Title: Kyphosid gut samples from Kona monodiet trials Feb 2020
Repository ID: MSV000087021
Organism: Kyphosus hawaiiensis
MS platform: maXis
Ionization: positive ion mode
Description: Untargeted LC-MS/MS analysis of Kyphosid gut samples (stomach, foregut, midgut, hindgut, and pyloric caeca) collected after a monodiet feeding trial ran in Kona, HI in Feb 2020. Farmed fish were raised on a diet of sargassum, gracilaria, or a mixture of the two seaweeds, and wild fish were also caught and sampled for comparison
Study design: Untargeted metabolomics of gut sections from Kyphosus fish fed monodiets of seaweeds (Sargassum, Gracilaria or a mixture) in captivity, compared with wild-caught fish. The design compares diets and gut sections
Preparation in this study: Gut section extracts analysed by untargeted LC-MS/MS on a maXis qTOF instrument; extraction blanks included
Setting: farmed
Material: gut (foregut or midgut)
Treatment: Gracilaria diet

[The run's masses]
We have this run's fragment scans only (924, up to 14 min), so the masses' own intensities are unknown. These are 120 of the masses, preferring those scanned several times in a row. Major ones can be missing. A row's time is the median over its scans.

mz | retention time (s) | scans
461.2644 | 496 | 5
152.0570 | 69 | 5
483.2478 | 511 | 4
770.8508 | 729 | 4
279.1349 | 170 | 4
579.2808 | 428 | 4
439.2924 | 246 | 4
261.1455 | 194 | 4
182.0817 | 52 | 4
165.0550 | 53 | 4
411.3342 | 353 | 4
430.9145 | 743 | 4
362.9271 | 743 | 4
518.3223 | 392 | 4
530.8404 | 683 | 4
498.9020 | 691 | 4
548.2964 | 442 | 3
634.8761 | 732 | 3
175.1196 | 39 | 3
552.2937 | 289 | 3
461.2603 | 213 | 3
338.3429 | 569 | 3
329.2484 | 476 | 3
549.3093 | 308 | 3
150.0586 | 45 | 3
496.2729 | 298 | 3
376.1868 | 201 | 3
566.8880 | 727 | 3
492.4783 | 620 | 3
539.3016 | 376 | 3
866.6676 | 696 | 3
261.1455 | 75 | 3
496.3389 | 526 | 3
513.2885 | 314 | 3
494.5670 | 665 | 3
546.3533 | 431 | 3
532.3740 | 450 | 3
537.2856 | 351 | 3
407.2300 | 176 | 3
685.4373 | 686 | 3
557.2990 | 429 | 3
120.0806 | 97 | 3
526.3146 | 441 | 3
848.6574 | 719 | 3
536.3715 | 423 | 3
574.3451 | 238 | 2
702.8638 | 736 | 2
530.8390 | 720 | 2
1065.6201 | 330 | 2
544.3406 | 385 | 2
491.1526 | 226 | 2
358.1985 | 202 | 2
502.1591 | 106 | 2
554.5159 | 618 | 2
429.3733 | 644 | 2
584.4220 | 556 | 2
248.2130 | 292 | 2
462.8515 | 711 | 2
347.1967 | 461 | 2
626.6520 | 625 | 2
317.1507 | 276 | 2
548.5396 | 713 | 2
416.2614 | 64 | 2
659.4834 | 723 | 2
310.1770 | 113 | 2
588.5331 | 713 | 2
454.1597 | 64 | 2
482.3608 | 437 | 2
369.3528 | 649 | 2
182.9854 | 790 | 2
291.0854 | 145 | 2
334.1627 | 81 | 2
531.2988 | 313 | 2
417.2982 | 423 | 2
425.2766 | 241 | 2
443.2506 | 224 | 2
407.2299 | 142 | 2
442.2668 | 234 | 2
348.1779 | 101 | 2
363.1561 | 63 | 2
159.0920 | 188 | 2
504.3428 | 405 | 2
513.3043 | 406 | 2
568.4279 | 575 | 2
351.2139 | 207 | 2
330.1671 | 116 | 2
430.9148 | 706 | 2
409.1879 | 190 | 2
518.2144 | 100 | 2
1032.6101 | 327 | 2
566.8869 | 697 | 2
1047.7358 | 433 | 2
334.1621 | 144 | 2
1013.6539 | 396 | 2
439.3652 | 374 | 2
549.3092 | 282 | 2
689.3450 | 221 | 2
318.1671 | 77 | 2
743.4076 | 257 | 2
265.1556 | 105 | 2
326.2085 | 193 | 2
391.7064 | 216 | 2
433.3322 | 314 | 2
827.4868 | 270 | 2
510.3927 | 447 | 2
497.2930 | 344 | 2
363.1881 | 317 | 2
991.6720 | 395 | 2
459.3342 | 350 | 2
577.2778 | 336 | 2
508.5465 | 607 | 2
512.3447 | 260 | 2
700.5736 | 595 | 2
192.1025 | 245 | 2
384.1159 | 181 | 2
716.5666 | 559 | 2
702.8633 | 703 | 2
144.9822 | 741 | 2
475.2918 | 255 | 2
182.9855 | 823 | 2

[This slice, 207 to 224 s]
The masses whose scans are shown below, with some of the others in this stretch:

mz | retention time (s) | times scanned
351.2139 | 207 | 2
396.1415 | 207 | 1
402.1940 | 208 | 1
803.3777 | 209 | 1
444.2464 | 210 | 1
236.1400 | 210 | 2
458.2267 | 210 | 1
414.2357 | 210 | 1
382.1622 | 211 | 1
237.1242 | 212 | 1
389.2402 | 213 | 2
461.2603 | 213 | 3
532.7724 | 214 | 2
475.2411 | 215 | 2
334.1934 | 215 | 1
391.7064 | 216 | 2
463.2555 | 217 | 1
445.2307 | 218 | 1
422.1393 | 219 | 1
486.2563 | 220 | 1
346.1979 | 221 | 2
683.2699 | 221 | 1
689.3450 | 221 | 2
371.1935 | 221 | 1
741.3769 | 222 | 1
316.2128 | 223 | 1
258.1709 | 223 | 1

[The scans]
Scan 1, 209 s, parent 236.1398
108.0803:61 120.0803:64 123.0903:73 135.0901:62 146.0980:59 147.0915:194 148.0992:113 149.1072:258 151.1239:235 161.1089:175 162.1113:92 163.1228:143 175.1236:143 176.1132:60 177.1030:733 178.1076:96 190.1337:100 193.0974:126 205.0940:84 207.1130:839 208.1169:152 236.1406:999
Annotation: Ion formula C12H18N3O2+; adduct and structure open.
Assigned peaks: 236.1406 C12H18N3O2+ (precursor); 207.1130 C11H15N2O2+ loss of CH3N; 193.0974 C10H13N2O2+ loss of C2H5N; 190.1337 C11H16N3+ loss of CH2O2; 177.1030 C10H13N2O+ loss of C2H5NO; 175.1236 C11H15N2+ loss of CH3NO2; 163.1228 C10H15N2+ loss of C2H3NO2; 149.1072 C9H13N2+ loss of C3H5NO2; 148.0992 C9H12N2+•; 147.0915 C9H11N2+ loss of C3H7NO2; 120.0803 C8H10N+ loss of C4H8N2O2; 108.0803 C7H10N+ loss of C5H8N2O2

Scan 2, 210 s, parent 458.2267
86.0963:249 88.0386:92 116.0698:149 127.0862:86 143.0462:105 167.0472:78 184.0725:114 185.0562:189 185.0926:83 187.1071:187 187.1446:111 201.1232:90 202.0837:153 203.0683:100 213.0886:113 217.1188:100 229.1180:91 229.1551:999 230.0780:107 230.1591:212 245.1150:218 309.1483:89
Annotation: Low-mass fragments fit 116.0698 C5H10NO2+, 88.0386 C3H6NO2+, 86.0963 C5H12N+. Formula: undetermined. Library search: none.

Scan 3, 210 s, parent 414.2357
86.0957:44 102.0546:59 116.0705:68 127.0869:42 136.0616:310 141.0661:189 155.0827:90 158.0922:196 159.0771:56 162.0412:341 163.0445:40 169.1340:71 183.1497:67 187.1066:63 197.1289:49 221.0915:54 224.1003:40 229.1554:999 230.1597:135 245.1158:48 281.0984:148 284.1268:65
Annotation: Likely formula C18H31N5O6 ([M+H]+, ion C18H32N5O6+).
Assigned peaks: 245.1158 C15H17O3+; 229.1554 C11H21N2O3+ loss of C7H11N3O3; 221.0915 C11H13N2O3+ loss of C7H19N3O3; 197.1289 C10H17N2O2+; 187.1066 C8H15N2O3+; 183.1497 C10H19N2O+; 169.1340 C9H17N2O+; 162.0412 C6H4N5O+; 159.0771 C6H11N2O3+; 158.0922 C6H12N3O2+; 141.0661 C6H9N2O2+; 136.0616 C5H6N5+; 127.0869 C6H11N2O+; 116.0705 C5H10NO2+; 102.0546 C4H8NO2+; 86.0957 C5H12N+

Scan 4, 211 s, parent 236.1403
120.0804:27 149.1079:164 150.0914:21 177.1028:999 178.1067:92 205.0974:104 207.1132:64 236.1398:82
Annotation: Best ion formula, uncertain: C12H18N3O2+.
Assigned peaks: 236.1398 C12H18N3O2+ (precursor); 207.1132 C11H15N2O2+ loss of CH3N; 205.0974 C11H13N2O2+ loss of CH5N; 177.1028 C10H13N2O+ loss of C2H5NO; 149.1079 C9H13N2+ loss of C3H5NO2

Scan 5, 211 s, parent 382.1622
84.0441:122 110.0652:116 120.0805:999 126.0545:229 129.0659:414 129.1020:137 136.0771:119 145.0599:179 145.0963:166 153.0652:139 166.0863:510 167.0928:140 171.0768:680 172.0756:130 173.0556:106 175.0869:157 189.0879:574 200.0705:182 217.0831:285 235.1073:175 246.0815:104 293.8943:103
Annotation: Tentatively Thr-Asp-Phe, CC(O)C(N)C(=O)NC(CC(=O)O)C(=O)NC(Cc1ccccc1)C(=O)O or a related isomer (C17H23N3O7, [M+H]+).
Assigned peaks: 235.1073 C12H15N2O3+ loss of C5H9NO4; 217.0831 C11H11N3O2+•; 200.0705 C12H10NO2+ loss of C5H14N2O5; 189.0879 C7H13N2O4+ loss of C10H11NO3; 175.0869 C10H11N2O+; 173.0556 C6H9N2O4+; 172.0756 C11H10NO+; 171.0768 C7H11N2O3+; 166.0863 C9H12NO2+; 153.0652 C7H9N2O2+; 145.0963 C6H13N2O2+; 145.0599 C5H9N2O3+; 129.1020 C6H13N2O+; 129.0659 C5H9N2O2+; 126.0545 C6H8NO2+; 120.0805 C8H10N+; 84.0441 C4H6NO+

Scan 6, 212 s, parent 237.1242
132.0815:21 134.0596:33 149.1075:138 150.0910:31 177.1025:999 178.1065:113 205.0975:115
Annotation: Likely formula C12H16N2O3 ([M+H]+, ion C12H17N2O3+). Likely class: Carboxylic acids and derivatives.
Assigned peaks: 205.0975 C11H13N2O2+ loss of CH4O; 177.1025 C10H13N2O+ loss of C2H4O2; 149.1075 C9H13N2+ loss of C3H4O3

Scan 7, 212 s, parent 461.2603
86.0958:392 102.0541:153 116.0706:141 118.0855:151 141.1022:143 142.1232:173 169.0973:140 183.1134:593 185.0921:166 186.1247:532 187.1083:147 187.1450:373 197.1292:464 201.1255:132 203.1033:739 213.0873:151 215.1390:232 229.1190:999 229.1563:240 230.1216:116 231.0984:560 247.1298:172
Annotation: Likely formula C20H36N4O8 ([M+H]+, ion C20H37N4O8+). This scan alone may not settle the call.
Possible structures for C20H36N4O8 [M+H]+ (probability): 0.08 CC(C)CC(NC(=O)C(CCC(=O)O)NC(=O)C(NC(=O)C(N)C(C)C)C(C)O)C(=O)O (in silico); 0.06 CCC(C)C(NC(=O)C(CCC(=O)O)NC(=O)C(NC(=O)C(N)C(C)C)C(C)O)C(=O)O (in silico); 0.86 other
Assigned peaks: 247.1298 C10H19N2O5+; 231.0984 C9H15N2O5+; 229.1563 C14H19N3+•; 229.1190 C10H17N2O4+; 215.1390 C10H19N2O3+; 213.0873 C9H13N2O4+; 203.1033 C8H15N2O4+; 201.1255 C12H15N3+•; 197.1292 C10H17N2O2+; 187.1450 C9H19N2O2+; 187.1083 C8H15N2O3+; 185.0921 C8H13N2O3+; 183.1134 C9H15N2O2+; 169.0973 C8H13N2O2+; 142.1232 C8H16NO+; 141.1022 C7H13N2O+; 118.0855 C5H12NO2+; 116.0706 C5H10NO2+; 102.0541 C4H8NO2+; 86.0958 C5H12N+

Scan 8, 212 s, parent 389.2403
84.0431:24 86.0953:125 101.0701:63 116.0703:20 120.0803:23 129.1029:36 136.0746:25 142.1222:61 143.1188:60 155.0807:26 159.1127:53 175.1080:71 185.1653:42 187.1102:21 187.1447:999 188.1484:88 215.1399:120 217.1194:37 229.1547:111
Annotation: Likely formula C17H32N4O6 ([M+H]+, ion C17H33N4O6+).
Assigned peaks: 229.1547 C11H21N2O3+ loss of C6H12N2O3; 215.1399 C10H19N2O3+ loss of C7H14N2O3; 187.1447 C9H19N2O2+; 185.1653 C10H21N2O+; 175.1080 C7H15N2O3+; 159.1127 C7H15N2O2+; 142.1222 C8H16NO+; 101.0701 C4H9N2O+

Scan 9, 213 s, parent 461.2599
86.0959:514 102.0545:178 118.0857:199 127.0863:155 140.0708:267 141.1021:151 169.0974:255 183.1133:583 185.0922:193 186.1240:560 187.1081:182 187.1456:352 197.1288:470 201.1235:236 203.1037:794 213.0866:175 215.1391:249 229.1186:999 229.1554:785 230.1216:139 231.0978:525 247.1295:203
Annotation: Likely formula C20H36N4O8 ([M+H]+, ion C20H37N4O8+). This scan alone may not settle the call.
Possible structures for C20H36N4O8 [M+H]+ (probability): 0.08 CC(C)CC(NC(=O)C(CCC(=O)O)NC(=O)C(NC(=O)C(N)C(C)C)C(C)O)C(=O)O (in silico); 0.06 CCC(C)C(NC(=O)C(CCC(=O)O)NC(=O)C(NC(=O)C(N)C(C)C)C(C)O)C(=O)O (in silico); 0.86 other
Assigned peaks: 247.1295 C10H19N2O5+; 231.0978 C9H15N2O5+; 229.1554 C11H21N2O3+; 229.1186 C10H17N2O4+; 215.1391 C10H19N2O3+; 213.0866 C9H13N2O4+; 203.1037 C8H15N2O4+; 201.1235 C9H17N2O3+; 197.1288 C10H17N2O2+; 187.1081 C8H15N2O3+; 186.1240 C8H16N3O2+; 185.0922 C8H13N2O3+; 183.1133 C9H15N2O2+; 169.0974 C8H13N2O2+; 141.1021 C7H13N2O+; 140.0708 C7H10NO2+; 127.0863 C6H11N2O+; 118.0857 C5H12NO2+; 102.0545 C4H8NO2+; 86.0959 C5H12N+

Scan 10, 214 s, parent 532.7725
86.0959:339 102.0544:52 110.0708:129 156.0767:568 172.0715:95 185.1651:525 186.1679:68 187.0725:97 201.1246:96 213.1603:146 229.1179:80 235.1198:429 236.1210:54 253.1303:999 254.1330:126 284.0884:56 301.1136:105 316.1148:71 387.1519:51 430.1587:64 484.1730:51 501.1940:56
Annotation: Low-mass fragments fit 110.0708 C5H8N3+, 102.0544 C4H8NO2+, 86.0959 C5H12N+. Possible markers: 86.0959 (leucine or isoleucine immonium). Formula: undetermined. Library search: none.

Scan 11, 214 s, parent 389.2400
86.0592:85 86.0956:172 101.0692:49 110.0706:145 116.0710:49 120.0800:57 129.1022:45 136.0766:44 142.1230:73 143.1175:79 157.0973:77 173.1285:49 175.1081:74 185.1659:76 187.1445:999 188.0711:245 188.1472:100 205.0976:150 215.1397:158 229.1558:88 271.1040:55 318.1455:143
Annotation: Likely formula C17H32N4O6 ([M+H]+, ion C17H33N4O6+).
Assigned peaks: 229.1558 C11H21N2O3+ loss of C6H12N2O3; 215.1397 C10H19N2O3+ loss of C7H14N2O3; 205.0976 C11H13N2O2+; 188.0711 C11H10NO2+; 187.1445 C9H19N2O2+; 175.1081 C7H15N2O3+; 173.1285 C8H17N2O2+; 157.0973 C7H13N2O2+; 143.1175 C7H15N2O+; 142.1230 C8H16NO+; 129.1022 C6H13N2O+; 120.0800 C8H10N+; 116.0710 C5H10NO2+; 110.0706 C5H8N3+; 86.0956 C5H12N+; 86.0592 C4H8NO+

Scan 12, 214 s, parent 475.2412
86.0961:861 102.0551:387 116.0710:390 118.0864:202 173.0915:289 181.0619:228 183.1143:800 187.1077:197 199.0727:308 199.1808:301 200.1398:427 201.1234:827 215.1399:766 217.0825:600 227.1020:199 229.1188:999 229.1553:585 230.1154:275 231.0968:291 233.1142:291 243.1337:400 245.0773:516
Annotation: Low-mass fragments fit 173.0915 C7H13N2O3+, 118.0864 C5H12NO2+, 116.0710 C5H10NO2+, 102.0551 C4H8NO2+, 86.0961 C5H12N+. Possible markers: 86.0961 (leucine or isoleucine immonium). Formula: undetermined. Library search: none.

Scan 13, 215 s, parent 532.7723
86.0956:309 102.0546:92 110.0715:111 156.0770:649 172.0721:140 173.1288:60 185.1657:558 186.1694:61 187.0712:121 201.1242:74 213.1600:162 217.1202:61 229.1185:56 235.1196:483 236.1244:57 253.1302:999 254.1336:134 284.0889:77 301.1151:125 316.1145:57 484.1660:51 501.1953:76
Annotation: Low-mass fragments fit 102.0546 C4H8NO2+, 86.0956 C5H12N+. Possible markers: 86.0956 (leucine or isoleucine immonium). Formula: undetermined. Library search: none.

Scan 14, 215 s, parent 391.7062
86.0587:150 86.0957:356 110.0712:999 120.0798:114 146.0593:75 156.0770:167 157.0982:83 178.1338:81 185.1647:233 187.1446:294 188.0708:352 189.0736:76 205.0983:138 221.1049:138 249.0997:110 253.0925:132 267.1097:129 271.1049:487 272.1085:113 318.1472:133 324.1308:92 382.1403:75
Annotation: Low-mass fragments fit 120.0798 C8H10N+, 86.0957 C5H12N+. Possible markers: 86.0957 (leucine or isoleucine immonium). Formula: undetermined. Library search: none.

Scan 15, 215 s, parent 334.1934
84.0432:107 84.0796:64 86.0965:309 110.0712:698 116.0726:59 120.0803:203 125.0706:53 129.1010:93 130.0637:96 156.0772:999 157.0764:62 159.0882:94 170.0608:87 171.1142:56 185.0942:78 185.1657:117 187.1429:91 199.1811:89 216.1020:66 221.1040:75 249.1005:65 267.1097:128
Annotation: Low-mass fragments fit 120.0803 C8H10N+, 86.0965 C5H12N+. Possible markers: 120.0803 (phenylalanine immonium), 86.0965 (leucine or isoleucine immonium). Formula: undetermined. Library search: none.

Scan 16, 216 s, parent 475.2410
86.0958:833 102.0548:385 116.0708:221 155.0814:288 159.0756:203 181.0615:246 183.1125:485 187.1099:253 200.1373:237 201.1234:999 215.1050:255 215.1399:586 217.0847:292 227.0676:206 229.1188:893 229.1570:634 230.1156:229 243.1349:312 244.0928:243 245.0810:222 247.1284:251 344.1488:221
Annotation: Low-mass fragments fit 159.0756 C6H11N2O3+, 116.0708 C5H10NO2+, 102.0548 C4H8NO2+, 86.0958 C5H12N+. Possible markers: 86.0958 (leucine or isoleucine immonium). Formula: undetermined. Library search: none.

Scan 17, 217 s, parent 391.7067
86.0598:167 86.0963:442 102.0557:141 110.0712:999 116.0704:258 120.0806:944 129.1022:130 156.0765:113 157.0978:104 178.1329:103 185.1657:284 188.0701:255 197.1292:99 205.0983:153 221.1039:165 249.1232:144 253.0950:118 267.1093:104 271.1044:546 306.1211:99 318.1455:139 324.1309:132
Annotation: Low-mass fragments fit 120.0806 C8H10N+, 116.0704 C5H10NO2+, 102.0557 C4H8NO2+, 86.0963 C5H12N+, 86.0598 C4H8NO+. Possible markers: 120.0806 (phenylalanine immonium), 86.0963 (leucine or isoleucine immonium). Formula: undetermined. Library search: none.

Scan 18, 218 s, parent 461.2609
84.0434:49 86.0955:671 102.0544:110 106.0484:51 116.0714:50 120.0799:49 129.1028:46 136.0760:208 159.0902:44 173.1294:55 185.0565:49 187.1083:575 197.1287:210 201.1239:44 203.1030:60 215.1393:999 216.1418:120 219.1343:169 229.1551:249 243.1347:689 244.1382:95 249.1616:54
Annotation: Ion formula C20H37N4O8+; adduct and structure open. Likely class: Polypeptides.
Assigned peaks: 243.1347 C11H19N2O4+; 229.1551 C11H21N2O3+; 219.1343 C9H19N2O4+; 215.1393 C10H19N2O3+; 203.1030 C8H15N2O4+; 201.1239 C9H17N2O3+; 197.1287 C10H17N2O2+; 187.1083 C8H15N2O3+; 185.0565 C7H9N2O4+; 136.0760 C8H10NO+; 129.1028 C6H13N2O+; 120.0799 C8H10N+; 116.0714 C5H10NO2+; 102.0544 C4H8NO2+; 86.0955 C5H12N+; 84.0434 C4H6NO+

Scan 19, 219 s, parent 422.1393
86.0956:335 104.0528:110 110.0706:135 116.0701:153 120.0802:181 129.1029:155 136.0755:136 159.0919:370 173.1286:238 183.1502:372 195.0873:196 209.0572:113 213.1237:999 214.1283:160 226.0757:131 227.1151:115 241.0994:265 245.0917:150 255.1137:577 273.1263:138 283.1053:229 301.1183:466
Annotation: Likely formula C19H23N3O6S ([M+H]+, ion C19H24N3O6S+). This scan alone may not settle the call.
Assigned peaks: 301.1183 C16H17N2O4+ loss of C3H7NO2S; 283.1053 C13H17NO6+•; 255.1137 C15H15N2O2+ loss of C4H9NO4S; 245.0917 C13H13N2O3+ loss of C6H11NO3S; 241.0994 C11H17N2O2S+ loss of C8H7NO4; 227.1151 C11H17NO4+•; 226.0757 C10H14N2O2S+•; 213.1237 C10H17N2O3+; 209.0572 C12H7N3O+•; 173.1286 C8H17N2O2+; 159.0919 C10H11N2+; 136.0755 C8H10NO+; 129.1029 C6H13N2O+; 120.0802 C8H10N+; 116.0701 C5H10NO2+; 110.0706 C5H8N3+; 104.0528 C4H10NS+; 86.0956 C5H12N+

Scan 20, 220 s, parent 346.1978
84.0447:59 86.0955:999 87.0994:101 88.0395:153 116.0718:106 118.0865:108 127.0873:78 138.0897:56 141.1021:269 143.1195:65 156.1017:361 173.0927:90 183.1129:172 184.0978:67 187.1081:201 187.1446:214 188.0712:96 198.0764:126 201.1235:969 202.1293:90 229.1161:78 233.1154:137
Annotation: Likely formula C15H27N3O6 ([M+H]+, ion C15H28N3O6+).
Possible structures for C15H27N3O6 [M+H]+ (probability): 0.15 Asp-Ile-Val, CCC(C)C(NC(=O)C(N)CC(=O)O)C(=O)NC(C(=O)O)C(C)C; 0.12 Asp-Leu-Val, CC(C)CC(NC(=O)C(N)CC(=O)O)C(=O)NC(C(=O)O)C(C)C; 0.73 other
Assigned peaks: 233.1154 C12H15N3O2+•; 201.1235 C9H17N2O3+ loss of C6H11NO3; 198.0764 C9H12NO4+ loss of C6H16N2O2; 188.0712 C11H10NO2+; 187.1446 C9H19N2O2+ loss of C6H9NO4; 187.1081 C8H15N2O3+ loss of C7H13NO3; 183.1129 C9H15N2O2+ loss of C6H13NO4; 173.0927 C7H13N2O3+ loss of C8H15NO3; 156.1017 C8H14NO2+ loss of C7H14N2O4; 141.1021 C7H13N2O+; 127.0873 C6H11N2O+; 118.0865 C5H12NO2+; 88.0395 C3H6NO2+; 86.0955 C5H12N+; 84.0447 C4H6NO+

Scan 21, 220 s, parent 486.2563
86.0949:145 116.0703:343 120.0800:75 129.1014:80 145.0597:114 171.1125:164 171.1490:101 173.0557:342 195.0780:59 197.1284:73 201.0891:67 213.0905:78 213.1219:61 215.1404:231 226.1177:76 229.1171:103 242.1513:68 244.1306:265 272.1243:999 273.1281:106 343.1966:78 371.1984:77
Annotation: Best ion formula, uncertain: C21H36N5O8+. This spectrum alone may not be enough to confirm it.
Assigned peaks: 343.1966 C15H27N4O5+ loss of C6H9NO3; 272.1243 C11H18N3O5+; 229.1171 C10H17N2O4+; 226.1177 C10H16N3O3+; 215.1404 C13H17N3+•; 213.0905 C14H13O2+; 197.1284 C10H17N2O2+; 173.0557 C6H9N2O4+; 171.1490 C9H19N2O+; 171.1125 C8H15N2O2+; 145.0597 C5H9N2O3+; 129.1014 C6H13N2O+; 120.0800 C8H10N+; 116.0703 C5H10NO2+

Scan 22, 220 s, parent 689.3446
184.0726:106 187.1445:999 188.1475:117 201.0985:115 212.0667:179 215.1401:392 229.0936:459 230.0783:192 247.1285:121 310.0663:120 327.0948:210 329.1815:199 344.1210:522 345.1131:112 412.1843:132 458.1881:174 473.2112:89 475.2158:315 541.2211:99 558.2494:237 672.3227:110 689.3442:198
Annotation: Likely formula C28H48N8O12 ([M+H]+, ion C28H49N8O12+).
Assigned peaks: 689.3442 C28H49N8O12+ (precursor); 672.3227 C28H46N7O12+ loss of NH3; 558.2494 C22H36N7O10+ loss of C6H13NO2; 541.2211 C17H33N8O12+ loss of C11H16; 458.1881 C18H28N5O9+; 230.0783 C9H8N7O+; 201.0985 C7H13N4O3+; 187.1445 C9H19N2O2+

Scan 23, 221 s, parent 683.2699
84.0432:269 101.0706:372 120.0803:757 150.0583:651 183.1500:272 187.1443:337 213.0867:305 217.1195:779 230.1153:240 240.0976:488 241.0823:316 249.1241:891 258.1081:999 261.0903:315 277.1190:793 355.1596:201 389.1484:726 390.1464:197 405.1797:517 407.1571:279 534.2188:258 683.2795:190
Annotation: Low-mass fragments fit 120.0803 C8H10N+, 101.0706 C4H9N2O+. Possible markers: 120.0803 (phenylalanine immonium). Formula: undetermined. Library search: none.

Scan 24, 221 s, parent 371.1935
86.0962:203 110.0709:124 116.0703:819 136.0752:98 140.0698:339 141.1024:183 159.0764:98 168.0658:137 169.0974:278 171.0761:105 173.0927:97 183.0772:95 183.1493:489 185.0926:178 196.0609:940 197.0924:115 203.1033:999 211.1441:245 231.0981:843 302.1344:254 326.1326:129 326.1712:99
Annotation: Low-mass fragments fit 171.0761 C7H11N2O3+, 168.0658 C8H10NO3+, 141.1024 C7H13N2O+, 116.0703 C5H10NO2+, 110.0709 C5H8N3+, 86.0962 C5H12N+. Possible markers: 86.0962 (leucine or isoleucine immonium). Candidate ion formulas, none certain: C16H27N4O6+ 0.48. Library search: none.

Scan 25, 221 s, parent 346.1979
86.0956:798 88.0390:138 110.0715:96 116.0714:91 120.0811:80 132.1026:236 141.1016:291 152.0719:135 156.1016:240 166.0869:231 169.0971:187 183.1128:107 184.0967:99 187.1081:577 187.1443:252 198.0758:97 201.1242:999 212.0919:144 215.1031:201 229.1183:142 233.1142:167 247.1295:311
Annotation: Likely formula C15H27N3O6 ([M+H]+, ion C15H28N3O6+).
Possible structures for C15H27N3O6 [M+H]+ (probability): 0.11 Val-Asp-Leu, CC(C)CC(NC(=O)C(CC(=O)O)NC(=O)C(N)C(C)C)C(=O)O; 0.89 other
Assigned peaks: 247.1295 C10H19N2O5+ loss of C5H9NO; 233.1142 C9H17N2O5+ loss of C6H11NO; 229.1183 C10H17N2O4+ loss of C5H11NO2; 215.1031 C9H15N2O4+ loss of C6H13NO2; 212.0919 C10H14NO4+ loss of C5H14N2O2; 201.1242 C9H17N2O3+ loss of C6H11NO3; 198.0758 C9H12NO4+ loss of C6H16N2O2; 187.1443 C9H19N2O2+ loss of C6H9NO4; 187.1081 C8H15N2O3+ loss of C7H13NO3; 184.0967 C9H14NO3+ loss of C6H14N2O3; 183.1128 C9H15N2O2+ loss of C6H13NO4; 169.0971 C8H13N2O2+ loss of C7H15NO4; 166.0869 C9H12NO2+ loss of C6H16N2O4; 156.1016 C8H14NO2+ loss of C7H14N2O4; 141.1016 C7H13N2O+; 132.1026 C6H14NO2+; 120.0811 C8H10N+; 116.0714 C5H10NO2+; 110.0715 C5H8N3+; 88.0390 C3H6NO2+; 86.0956 C5H12N+

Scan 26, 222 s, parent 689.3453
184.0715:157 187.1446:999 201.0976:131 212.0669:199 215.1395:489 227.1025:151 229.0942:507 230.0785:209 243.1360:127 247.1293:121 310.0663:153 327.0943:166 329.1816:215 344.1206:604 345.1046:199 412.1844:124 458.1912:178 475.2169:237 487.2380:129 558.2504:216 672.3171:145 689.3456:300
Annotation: Likely formula C28H48N8O12 ([M+H]+, ion C28H49N8O12+).
Assigned peaks: 689.3456 C28H49N8O12+ (precursor); 672.3171 C28H46N7O12+ loss of NH3; 558.2504 C22H36N7O10+ loss of C6H13NO2; 344.1206 C12H18N5O7+; 243.1360 C12H15N6+; 230.0785 C9H8N7O+; 215.1395 C10H19N2O3+; 201.0976 C7H13N4O3+; 187.1446 C9H19N2O2+; 184.0715 C7H10N3O3+

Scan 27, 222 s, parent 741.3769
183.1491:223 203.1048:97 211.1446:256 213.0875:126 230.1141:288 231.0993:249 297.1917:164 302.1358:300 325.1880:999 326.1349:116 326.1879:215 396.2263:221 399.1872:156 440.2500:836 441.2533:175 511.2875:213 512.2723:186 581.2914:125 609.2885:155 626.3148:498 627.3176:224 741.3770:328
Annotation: Likely formula C32H52N8O12 ([M+H]+, ion C32H53N8O12+).
Assigned peaks: 741.3770 C32H53N8O12+ (precursor); 231.0993 C10H11N6O+; 211.1446 C11H19N2O2+; 183.1491 C10H19N2O+

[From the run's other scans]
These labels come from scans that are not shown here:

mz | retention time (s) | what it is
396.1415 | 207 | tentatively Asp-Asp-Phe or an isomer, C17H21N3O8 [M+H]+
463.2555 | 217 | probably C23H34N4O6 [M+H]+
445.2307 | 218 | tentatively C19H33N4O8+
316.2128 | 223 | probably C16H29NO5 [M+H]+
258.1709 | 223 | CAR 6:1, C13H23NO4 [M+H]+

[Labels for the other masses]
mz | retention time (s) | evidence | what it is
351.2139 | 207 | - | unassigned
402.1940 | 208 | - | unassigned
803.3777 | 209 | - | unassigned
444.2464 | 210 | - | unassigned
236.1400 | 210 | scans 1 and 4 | C12H18N3O2+
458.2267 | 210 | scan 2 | unassigned
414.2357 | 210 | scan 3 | probably C18H31N5O6 [M+H]+
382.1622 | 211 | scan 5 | tentatively Thr-Asp-Phe or an isomer, C17H23N3O7 [M+H]+
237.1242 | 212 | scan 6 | probably C12H16N2O3 [M+H]+
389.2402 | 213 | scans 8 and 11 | probably C17H32N4O6 [M+H]+
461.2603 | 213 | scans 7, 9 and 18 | probably C20H36N4O8 [M+H]+
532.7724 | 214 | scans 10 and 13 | unassigned
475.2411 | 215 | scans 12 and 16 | unassigned
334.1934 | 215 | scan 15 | unassigned
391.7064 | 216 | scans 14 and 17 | unassigned
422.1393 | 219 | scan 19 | probably C19H23N3O6S [M+H]+
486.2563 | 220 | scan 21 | tentatively C21H36N5O8+
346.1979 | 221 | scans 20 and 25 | probably C15H27N3O6 [M+H]+
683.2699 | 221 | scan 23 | unassigned
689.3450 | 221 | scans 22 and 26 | probably C28H48N8O12 [M+H]+
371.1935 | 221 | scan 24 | unassigned
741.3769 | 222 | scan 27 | probably C32H52N8O12 [M+H]+